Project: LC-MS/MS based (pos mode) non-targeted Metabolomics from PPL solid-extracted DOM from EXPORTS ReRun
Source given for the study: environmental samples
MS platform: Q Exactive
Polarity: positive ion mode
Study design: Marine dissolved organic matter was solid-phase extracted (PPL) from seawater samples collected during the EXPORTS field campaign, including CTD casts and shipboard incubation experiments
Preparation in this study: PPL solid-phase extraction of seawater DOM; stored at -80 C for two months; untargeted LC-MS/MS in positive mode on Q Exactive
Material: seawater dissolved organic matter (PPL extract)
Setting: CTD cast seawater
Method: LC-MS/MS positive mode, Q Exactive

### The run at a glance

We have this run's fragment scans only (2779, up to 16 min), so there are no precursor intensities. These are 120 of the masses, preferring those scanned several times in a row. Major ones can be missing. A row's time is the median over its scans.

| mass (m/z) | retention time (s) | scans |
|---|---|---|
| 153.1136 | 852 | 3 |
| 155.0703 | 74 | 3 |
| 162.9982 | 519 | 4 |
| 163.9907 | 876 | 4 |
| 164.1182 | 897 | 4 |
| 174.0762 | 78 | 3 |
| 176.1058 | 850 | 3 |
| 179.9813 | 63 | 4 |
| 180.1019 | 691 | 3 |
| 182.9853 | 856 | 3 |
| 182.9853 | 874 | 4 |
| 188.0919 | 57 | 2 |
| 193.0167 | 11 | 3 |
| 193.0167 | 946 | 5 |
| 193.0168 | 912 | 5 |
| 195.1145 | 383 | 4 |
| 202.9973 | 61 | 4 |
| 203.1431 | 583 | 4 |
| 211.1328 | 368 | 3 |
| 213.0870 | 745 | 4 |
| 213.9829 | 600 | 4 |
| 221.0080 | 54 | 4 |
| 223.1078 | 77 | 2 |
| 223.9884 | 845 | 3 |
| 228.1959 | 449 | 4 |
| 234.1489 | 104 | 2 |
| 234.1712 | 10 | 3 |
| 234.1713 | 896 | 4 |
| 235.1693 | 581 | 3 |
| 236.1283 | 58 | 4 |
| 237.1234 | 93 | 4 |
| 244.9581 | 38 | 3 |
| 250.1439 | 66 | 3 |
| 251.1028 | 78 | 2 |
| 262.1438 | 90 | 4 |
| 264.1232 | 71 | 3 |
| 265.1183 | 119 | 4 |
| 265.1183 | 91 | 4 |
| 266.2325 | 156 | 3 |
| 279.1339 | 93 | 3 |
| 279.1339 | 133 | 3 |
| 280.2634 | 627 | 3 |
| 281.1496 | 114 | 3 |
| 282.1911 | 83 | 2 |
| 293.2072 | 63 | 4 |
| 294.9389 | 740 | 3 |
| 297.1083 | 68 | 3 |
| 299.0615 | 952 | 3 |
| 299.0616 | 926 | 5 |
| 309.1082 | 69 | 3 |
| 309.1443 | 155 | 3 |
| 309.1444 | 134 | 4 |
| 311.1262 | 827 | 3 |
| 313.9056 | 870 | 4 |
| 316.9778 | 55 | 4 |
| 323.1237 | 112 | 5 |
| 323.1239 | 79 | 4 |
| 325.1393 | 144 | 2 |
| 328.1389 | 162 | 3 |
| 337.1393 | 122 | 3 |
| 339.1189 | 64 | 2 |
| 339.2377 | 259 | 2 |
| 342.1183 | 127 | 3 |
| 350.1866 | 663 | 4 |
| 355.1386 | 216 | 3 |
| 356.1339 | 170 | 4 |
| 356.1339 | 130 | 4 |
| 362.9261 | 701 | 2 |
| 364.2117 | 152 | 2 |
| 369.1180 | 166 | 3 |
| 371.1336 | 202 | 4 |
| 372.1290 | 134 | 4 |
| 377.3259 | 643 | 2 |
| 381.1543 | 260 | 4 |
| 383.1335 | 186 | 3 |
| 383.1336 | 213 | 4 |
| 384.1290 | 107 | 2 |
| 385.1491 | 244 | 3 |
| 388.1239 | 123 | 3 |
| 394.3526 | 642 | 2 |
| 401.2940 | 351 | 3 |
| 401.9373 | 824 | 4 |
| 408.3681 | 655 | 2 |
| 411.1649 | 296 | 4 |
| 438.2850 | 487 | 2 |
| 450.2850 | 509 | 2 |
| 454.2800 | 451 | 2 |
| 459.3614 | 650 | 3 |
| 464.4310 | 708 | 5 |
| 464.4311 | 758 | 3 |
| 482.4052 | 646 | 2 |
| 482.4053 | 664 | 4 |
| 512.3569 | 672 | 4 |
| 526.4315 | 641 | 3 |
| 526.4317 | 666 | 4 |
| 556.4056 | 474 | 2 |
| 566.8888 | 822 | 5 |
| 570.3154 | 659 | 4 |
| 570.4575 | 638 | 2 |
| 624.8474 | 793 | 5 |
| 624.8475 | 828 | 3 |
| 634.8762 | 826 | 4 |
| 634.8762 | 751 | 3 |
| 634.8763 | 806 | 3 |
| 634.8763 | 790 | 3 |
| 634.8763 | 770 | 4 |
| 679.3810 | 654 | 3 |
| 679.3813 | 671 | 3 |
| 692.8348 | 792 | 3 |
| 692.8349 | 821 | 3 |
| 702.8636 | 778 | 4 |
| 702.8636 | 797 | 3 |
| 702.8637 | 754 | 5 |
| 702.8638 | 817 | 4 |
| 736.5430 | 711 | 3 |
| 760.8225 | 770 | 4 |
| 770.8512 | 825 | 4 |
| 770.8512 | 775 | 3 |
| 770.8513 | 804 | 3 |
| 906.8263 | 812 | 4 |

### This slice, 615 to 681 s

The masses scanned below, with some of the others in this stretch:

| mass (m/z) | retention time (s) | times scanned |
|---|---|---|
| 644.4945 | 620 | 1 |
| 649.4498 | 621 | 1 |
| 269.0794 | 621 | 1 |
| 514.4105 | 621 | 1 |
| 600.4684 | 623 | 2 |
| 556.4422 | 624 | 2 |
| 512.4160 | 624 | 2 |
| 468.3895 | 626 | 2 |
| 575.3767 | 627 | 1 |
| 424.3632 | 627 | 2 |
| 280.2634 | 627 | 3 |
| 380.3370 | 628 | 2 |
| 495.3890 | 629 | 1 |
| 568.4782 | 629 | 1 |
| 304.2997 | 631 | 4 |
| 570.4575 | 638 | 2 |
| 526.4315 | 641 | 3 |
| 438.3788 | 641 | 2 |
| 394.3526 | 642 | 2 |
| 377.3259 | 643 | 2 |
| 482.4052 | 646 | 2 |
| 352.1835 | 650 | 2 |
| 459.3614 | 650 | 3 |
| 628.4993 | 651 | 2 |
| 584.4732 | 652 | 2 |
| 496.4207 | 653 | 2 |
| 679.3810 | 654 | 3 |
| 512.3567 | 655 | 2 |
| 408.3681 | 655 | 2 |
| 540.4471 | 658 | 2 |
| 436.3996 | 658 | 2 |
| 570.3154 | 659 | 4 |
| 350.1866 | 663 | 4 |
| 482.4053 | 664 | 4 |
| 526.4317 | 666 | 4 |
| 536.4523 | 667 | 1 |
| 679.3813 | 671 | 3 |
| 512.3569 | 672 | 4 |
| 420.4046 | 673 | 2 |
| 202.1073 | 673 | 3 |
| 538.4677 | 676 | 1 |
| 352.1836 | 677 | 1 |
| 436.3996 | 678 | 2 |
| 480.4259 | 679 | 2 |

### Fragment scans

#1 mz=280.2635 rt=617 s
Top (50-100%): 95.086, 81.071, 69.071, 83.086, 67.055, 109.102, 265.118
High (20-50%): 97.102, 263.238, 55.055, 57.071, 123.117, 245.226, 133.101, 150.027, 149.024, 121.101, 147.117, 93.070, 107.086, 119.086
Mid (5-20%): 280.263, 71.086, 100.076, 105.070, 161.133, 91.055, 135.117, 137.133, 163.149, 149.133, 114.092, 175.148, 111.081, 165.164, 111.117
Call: A weak lead: FA 18:2 amide, C18H33NO, [M+H]+. Estimated probability 0.66.
Fragment ions: m/z 55.055 C4H7+; m/z 57.071 C4H9+; m/z 67.055 C5H7+; m/z 69.071 C5H9+; m/z 71.086 C5H11+; m/z 81.071 C6H9+; m/z 83.086 C6H11+; m/z 91.055 C7H7+; m/z 93.070 C7H9+; m/z 95.086 C7H11+; m/z 97.102 C7H13+; m/z 100.076 C5H10NO+; m/z 105.070 C8H9+; m/z 107.086 C8H11+; m/z 109.102 C8H13+; m/z 111.081 C7H11O+; m/z 111.117 C8H15+; m/z 114.092 C6H12NO+; m/z 119.086 C9H11+; m/z 121.101 C9H13+; m/z 123.117 C9H15+; m/z 133.101 C10H13+; m/z 135.117 C10H15+; m/z 137.133 C10H17+; m/z 147.117 C11H15+; m/z 149.133 C11H17+; m/z 163.149 C12H19+; m/z 165.164 C12H21+; m/z 245.226 C18H29+ loss of H2O + NH3; m/z 263.238 C18H31O+ loss of NH3; m/z 280.263 precursor

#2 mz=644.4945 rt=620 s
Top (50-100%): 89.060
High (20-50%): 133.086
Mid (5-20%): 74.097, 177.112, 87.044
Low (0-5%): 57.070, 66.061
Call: Tentatively CCCCCCCCCCCCOCCOCCOCCOCCOCCOCCOCCOCCOCCOCCO or a related isomer (C32H66O11, [M+NH4]+). Estimated probability 0.65. Likely class: Organooxygen compounds.
Fragment ions: m/z 57.070 C4H9+; m/z 87.044 C4H7O2+; m/z 89.060 C4H9O2+; m/z 133.086 C6H13O3+; m/z 177.112 C8H17O4+

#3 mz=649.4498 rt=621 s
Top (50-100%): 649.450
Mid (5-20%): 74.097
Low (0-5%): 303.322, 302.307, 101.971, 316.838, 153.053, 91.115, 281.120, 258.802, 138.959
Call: Elutes with scan 2, and together they fit one molecule, C32H66O11, as [M+NH4]+ there and [M+Na]+ here. That would make the ion C32H66NaO11+.

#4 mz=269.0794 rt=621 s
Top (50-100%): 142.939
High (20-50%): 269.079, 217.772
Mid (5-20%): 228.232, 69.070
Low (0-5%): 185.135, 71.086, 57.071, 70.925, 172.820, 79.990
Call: By mass alone: 69.070 C5H9+. Formula candidates: C11H22ClOS2+ 0.09. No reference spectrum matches.

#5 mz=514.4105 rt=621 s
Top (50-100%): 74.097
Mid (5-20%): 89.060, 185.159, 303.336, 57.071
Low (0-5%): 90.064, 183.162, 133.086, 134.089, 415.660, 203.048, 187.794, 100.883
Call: Formula candidates: C29H56NO6+ 0.74. Under C29H56NO6+: peaks explained: 74.097 C4H12N+, 57.071 C4H9+. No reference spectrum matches.

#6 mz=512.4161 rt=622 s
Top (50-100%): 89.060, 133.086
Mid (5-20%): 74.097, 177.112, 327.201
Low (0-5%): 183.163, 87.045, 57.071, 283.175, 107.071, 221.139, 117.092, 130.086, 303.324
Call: Tentatively Dodecylheptaglycol, CCCCCCCCCCCCOCCOCCOCCOCCOCCOCCOCCO or a related isomer (C26H54O8, [M+NH4]+). Estimated probability 0.57. Likely class: Organooxygen compounds.
Fragment ions: m/z 89.060 C4H9O2+; m/z 133.086 C6H13O3+; m/z 177.112 C8H17O4+; m/z 327.201 C14H31O8+

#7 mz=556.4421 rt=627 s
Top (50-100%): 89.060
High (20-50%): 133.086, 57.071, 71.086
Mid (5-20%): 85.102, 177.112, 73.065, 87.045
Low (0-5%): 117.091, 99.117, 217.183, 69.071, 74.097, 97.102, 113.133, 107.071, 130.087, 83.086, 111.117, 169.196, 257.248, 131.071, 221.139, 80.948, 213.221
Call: Likely Octaethylene glycol monododecyl ether, CCCCCCCCCCCCOCCOCCOCCOCCOCCOCCOCCOCCO or a close isomer (C28H58O9, [M+NH4]+). Estimated probability 0.74. Likely class: Organooxygen compounds.
Fragment ions: m/z 57.071 C4H9+; m/z 71.086 C5H11+; m/z 73.065 C4H9O+; m/z 85.102 C6H13+; m/z 87.045 C4H7O2+; m/z 89.060 C4H9O2+; m/z 133.086 C6H13O3+; m/z 177.112 C8H17O4+

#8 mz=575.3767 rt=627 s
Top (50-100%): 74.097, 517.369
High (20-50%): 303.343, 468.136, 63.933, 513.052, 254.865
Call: Ion formula C28H56NaO10+; adduct and structure open. Another ion of the same compound would help confirm this.

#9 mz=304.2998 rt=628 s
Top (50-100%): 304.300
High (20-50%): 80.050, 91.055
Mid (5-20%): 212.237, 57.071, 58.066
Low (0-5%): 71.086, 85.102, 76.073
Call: Likely Benzododecinium, CCCCCCCCCCCC[N+](C)(C)Cc1ccccc1 or a close isomer (C21H38N, [M]+). Estimated probability 0.71.
Fragment ions: m/z 57.071 C4H9+; m/z 58.066 C3H8N+; m/z 71.086 C5H11+; m/z 80.050 C5H6N+; m/z 85.102 C6H13+; m/z 91.055 C7H7+; m/z 212.237 C14H30N+ loss of C7H8; m/z 304.300 precursor

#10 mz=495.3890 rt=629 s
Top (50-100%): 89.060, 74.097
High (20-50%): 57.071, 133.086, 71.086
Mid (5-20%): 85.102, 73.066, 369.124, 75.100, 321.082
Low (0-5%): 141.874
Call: Appears at about the same time as scan 6, and the two masses fit one molecule, C26H54O8, as [M+NH4]+ there and [M+H]+ here. The ion is then C26H55O8+.
Candidates for C26H54O8 [M+H]+, with the chance of each: Dodecylheptaglycol, CCCCCCCCCCCCOCCOCCOCCOCCOCCOCCOCCO: 0.48; other: 0.52
Fragment ions: m/z 57.071 C4H9+; m/z 71.086 C5H11+; m/z 73.066 C4H9O+; m/z 85.102 C6H13+; m/z 89.060 C4H9O2+; m/z 133.086 C6H13O3+

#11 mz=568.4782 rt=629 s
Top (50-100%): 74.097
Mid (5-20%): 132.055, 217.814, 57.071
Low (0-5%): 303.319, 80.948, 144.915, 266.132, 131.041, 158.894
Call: Ion formula C30H66NO8+; adduct and structure open. Estimated probability 0.94. Likely class: Organooxygen compounds. This scan alone may not settle the call.
Fragment ions: m/z 57.071 C4H9+

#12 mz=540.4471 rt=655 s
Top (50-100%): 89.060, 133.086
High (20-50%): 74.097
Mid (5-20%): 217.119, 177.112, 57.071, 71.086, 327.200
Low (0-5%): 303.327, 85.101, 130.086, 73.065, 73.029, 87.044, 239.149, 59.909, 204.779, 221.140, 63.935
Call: Ion formula C28H62NO8+; adduct and structure open. Estimated probability 0.94. Likely class: Organooxygen compounds.
Fragment ions: m/z 57.071 C4H9+; m/z 71.086 C5H11+

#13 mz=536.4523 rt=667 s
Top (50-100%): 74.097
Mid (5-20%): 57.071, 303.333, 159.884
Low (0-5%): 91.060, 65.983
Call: Ion formula C29H62NO7+; adduct and structure open. Another ion of the same compound would help confirm this. Estimated probability 0.94.
Fragment ions: m/z 57.071 C4H9+; m/z 74.097 C4H12N+

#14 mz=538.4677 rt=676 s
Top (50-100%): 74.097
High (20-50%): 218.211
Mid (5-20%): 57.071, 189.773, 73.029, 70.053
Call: Best ion formula, uncertain: C29H64NO7+. This scan alone may not settle the call. Estimated probability 0.79.
Fragment ions: m/z 57.071 C4H9+; m/z 73.029 C3H5O2+

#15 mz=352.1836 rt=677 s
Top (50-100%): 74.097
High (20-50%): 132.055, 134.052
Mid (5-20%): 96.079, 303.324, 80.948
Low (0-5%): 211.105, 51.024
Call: By mass alone: 132.055 C7H6N3+, 74.097 C4H12N+. No formula scored well. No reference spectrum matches.

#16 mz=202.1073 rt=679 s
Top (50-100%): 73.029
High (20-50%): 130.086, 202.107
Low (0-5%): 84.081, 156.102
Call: Ion formula C9H16NO4+; adduct and structure open. Estimated probability 0.99. Likely class: Carboxylic acids and derivatives.
Fragment ions: m/z 73.029 C3H5O2+; m/z 130.086 C6H12NO2+ loss of C3H4O2; m/z 202.107 precursor

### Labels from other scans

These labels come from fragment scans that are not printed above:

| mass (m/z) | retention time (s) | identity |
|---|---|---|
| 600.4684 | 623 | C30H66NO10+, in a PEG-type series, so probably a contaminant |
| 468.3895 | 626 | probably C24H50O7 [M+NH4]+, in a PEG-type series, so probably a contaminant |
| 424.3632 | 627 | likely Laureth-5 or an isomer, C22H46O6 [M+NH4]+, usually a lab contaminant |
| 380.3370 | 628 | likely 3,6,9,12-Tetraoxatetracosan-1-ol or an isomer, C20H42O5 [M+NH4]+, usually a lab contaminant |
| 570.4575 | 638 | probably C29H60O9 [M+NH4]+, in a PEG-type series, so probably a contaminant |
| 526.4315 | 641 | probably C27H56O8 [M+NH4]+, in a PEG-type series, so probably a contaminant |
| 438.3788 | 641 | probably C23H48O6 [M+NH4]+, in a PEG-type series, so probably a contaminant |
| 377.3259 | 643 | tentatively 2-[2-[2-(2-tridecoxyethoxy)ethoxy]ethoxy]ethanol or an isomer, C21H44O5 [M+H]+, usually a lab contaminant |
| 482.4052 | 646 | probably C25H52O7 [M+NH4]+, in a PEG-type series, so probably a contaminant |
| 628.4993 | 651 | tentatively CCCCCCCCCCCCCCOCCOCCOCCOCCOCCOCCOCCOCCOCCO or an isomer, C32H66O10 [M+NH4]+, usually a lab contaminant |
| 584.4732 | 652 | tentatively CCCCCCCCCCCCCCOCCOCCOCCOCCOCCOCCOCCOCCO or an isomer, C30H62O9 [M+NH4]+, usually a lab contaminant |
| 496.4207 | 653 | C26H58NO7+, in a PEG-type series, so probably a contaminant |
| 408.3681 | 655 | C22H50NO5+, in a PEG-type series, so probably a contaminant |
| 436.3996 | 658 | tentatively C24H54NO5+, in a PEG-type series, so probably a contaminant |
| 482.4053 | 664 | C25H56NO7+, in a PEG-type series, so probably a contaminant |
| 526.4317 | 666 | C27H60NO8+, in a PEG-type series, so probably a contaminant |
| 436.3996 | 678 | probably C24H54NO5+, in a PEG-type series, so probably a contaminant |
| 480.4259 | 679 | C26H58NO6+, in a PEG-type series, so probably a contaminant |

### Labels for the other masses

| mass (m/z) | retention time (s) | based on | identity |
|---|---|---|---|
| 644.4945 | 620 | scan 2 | tentatively CCCCCCCCCCCCOCCOCCOCCOCCOCCOCCOCCOCCOCCOCCO or an isomer, C32H66O11 [M+NH4]+, usually a lab contaminant |
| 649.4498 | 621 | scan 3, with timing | probably [M+Na]+ of the molecule that gives 644.4945 (tentatively CCCCCCCCCCCCOCCOCCOCCOCCOCCOCCOCCOCCOCCOCCO or an isomer), usually a lab contaminant |
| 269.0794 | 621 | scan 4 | not assigned |
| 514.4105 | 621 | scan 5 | not assigned |
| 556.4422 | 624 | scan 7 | likely Octaethylene glycol monododecyl ether or an isomer, C28H58O9 [M+NH4]+, usually a lab contaminant |
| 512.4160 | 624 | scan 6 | tentatively Dodecylheptaglycol or an isomer, C26H54O8 [M+NH4]+, usually a lab contaminant |
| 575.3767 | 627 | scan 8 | probably C28H56NaO10+ |
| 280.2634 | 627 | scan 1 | tentatively FA 18:2 amide, C18H33NO [M+H]+ |
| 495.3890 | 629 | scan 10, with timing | probably [M+H]+ of the molecule that gives 512.4160 (tentatively Dodecylheptaglycol or an isomer), usually a lab contaminant |
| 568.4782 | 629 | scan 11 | probably C30H66NO8+ |
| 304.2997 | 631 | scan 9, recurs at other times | likely Benzododecinium or an isomer, C21H38N [M]+, usually a lab contaminant (perhaps background, or a peak's tail) |
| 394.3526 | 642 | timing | probably [M+NH4]+ of the molecule that gives 377.3259 (C21H44O5), usually a lab contaminant |
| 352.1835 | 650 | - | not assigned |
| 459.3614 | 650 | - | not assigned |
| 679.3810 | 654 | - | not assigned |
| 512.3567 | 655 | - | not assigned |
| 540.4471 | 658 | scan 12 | C28H62NO8+, in a PEG-type series, so probably a contaminant |
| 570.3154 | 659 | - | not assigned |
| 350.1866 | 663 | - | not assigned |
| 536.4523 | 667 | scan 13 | probably C29H62NO7+ |
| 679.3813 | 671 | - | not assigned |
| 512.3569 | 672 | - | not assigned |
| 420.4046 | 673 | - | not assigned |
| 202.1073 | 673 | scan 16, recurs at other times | C9H16NO4+ (perhaps background, or a peak's tail) |
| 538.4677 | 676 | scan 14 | tentatively C29H64NO7+ |
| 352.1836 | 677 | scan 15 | not assigned |

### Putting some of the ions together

- At 620 s, 2 masses probably come from one molecule, tentatively CCCCCCCCCCCCOCCOCCOCCOCCOCCOCCOCCOCCOCCOCCO or an isomer (C32H66O11), usually a lab contaminant: 644.4945 [M+NH4]+ and 649.4498 [M+Na]+.
- At 624 s, 2 masses probably come from one molecule, tentatively Dodecylheptaglycol or an isomer (C26H54O8), usually a lab contaminant: 512.4160 [M+NH4]+ and 495.3890 [M+H]+.
- At 643 s, 2 masses probably come from one molecule, tentatively 2-[2-[2-(2-tridecoxyethoxy)ethoxy]ethoxy]ethanol or an isomer (C21H44O5), usually a lab contaminant: 377.3259 [M+H]+ and 394.3526 [M+NH4]+.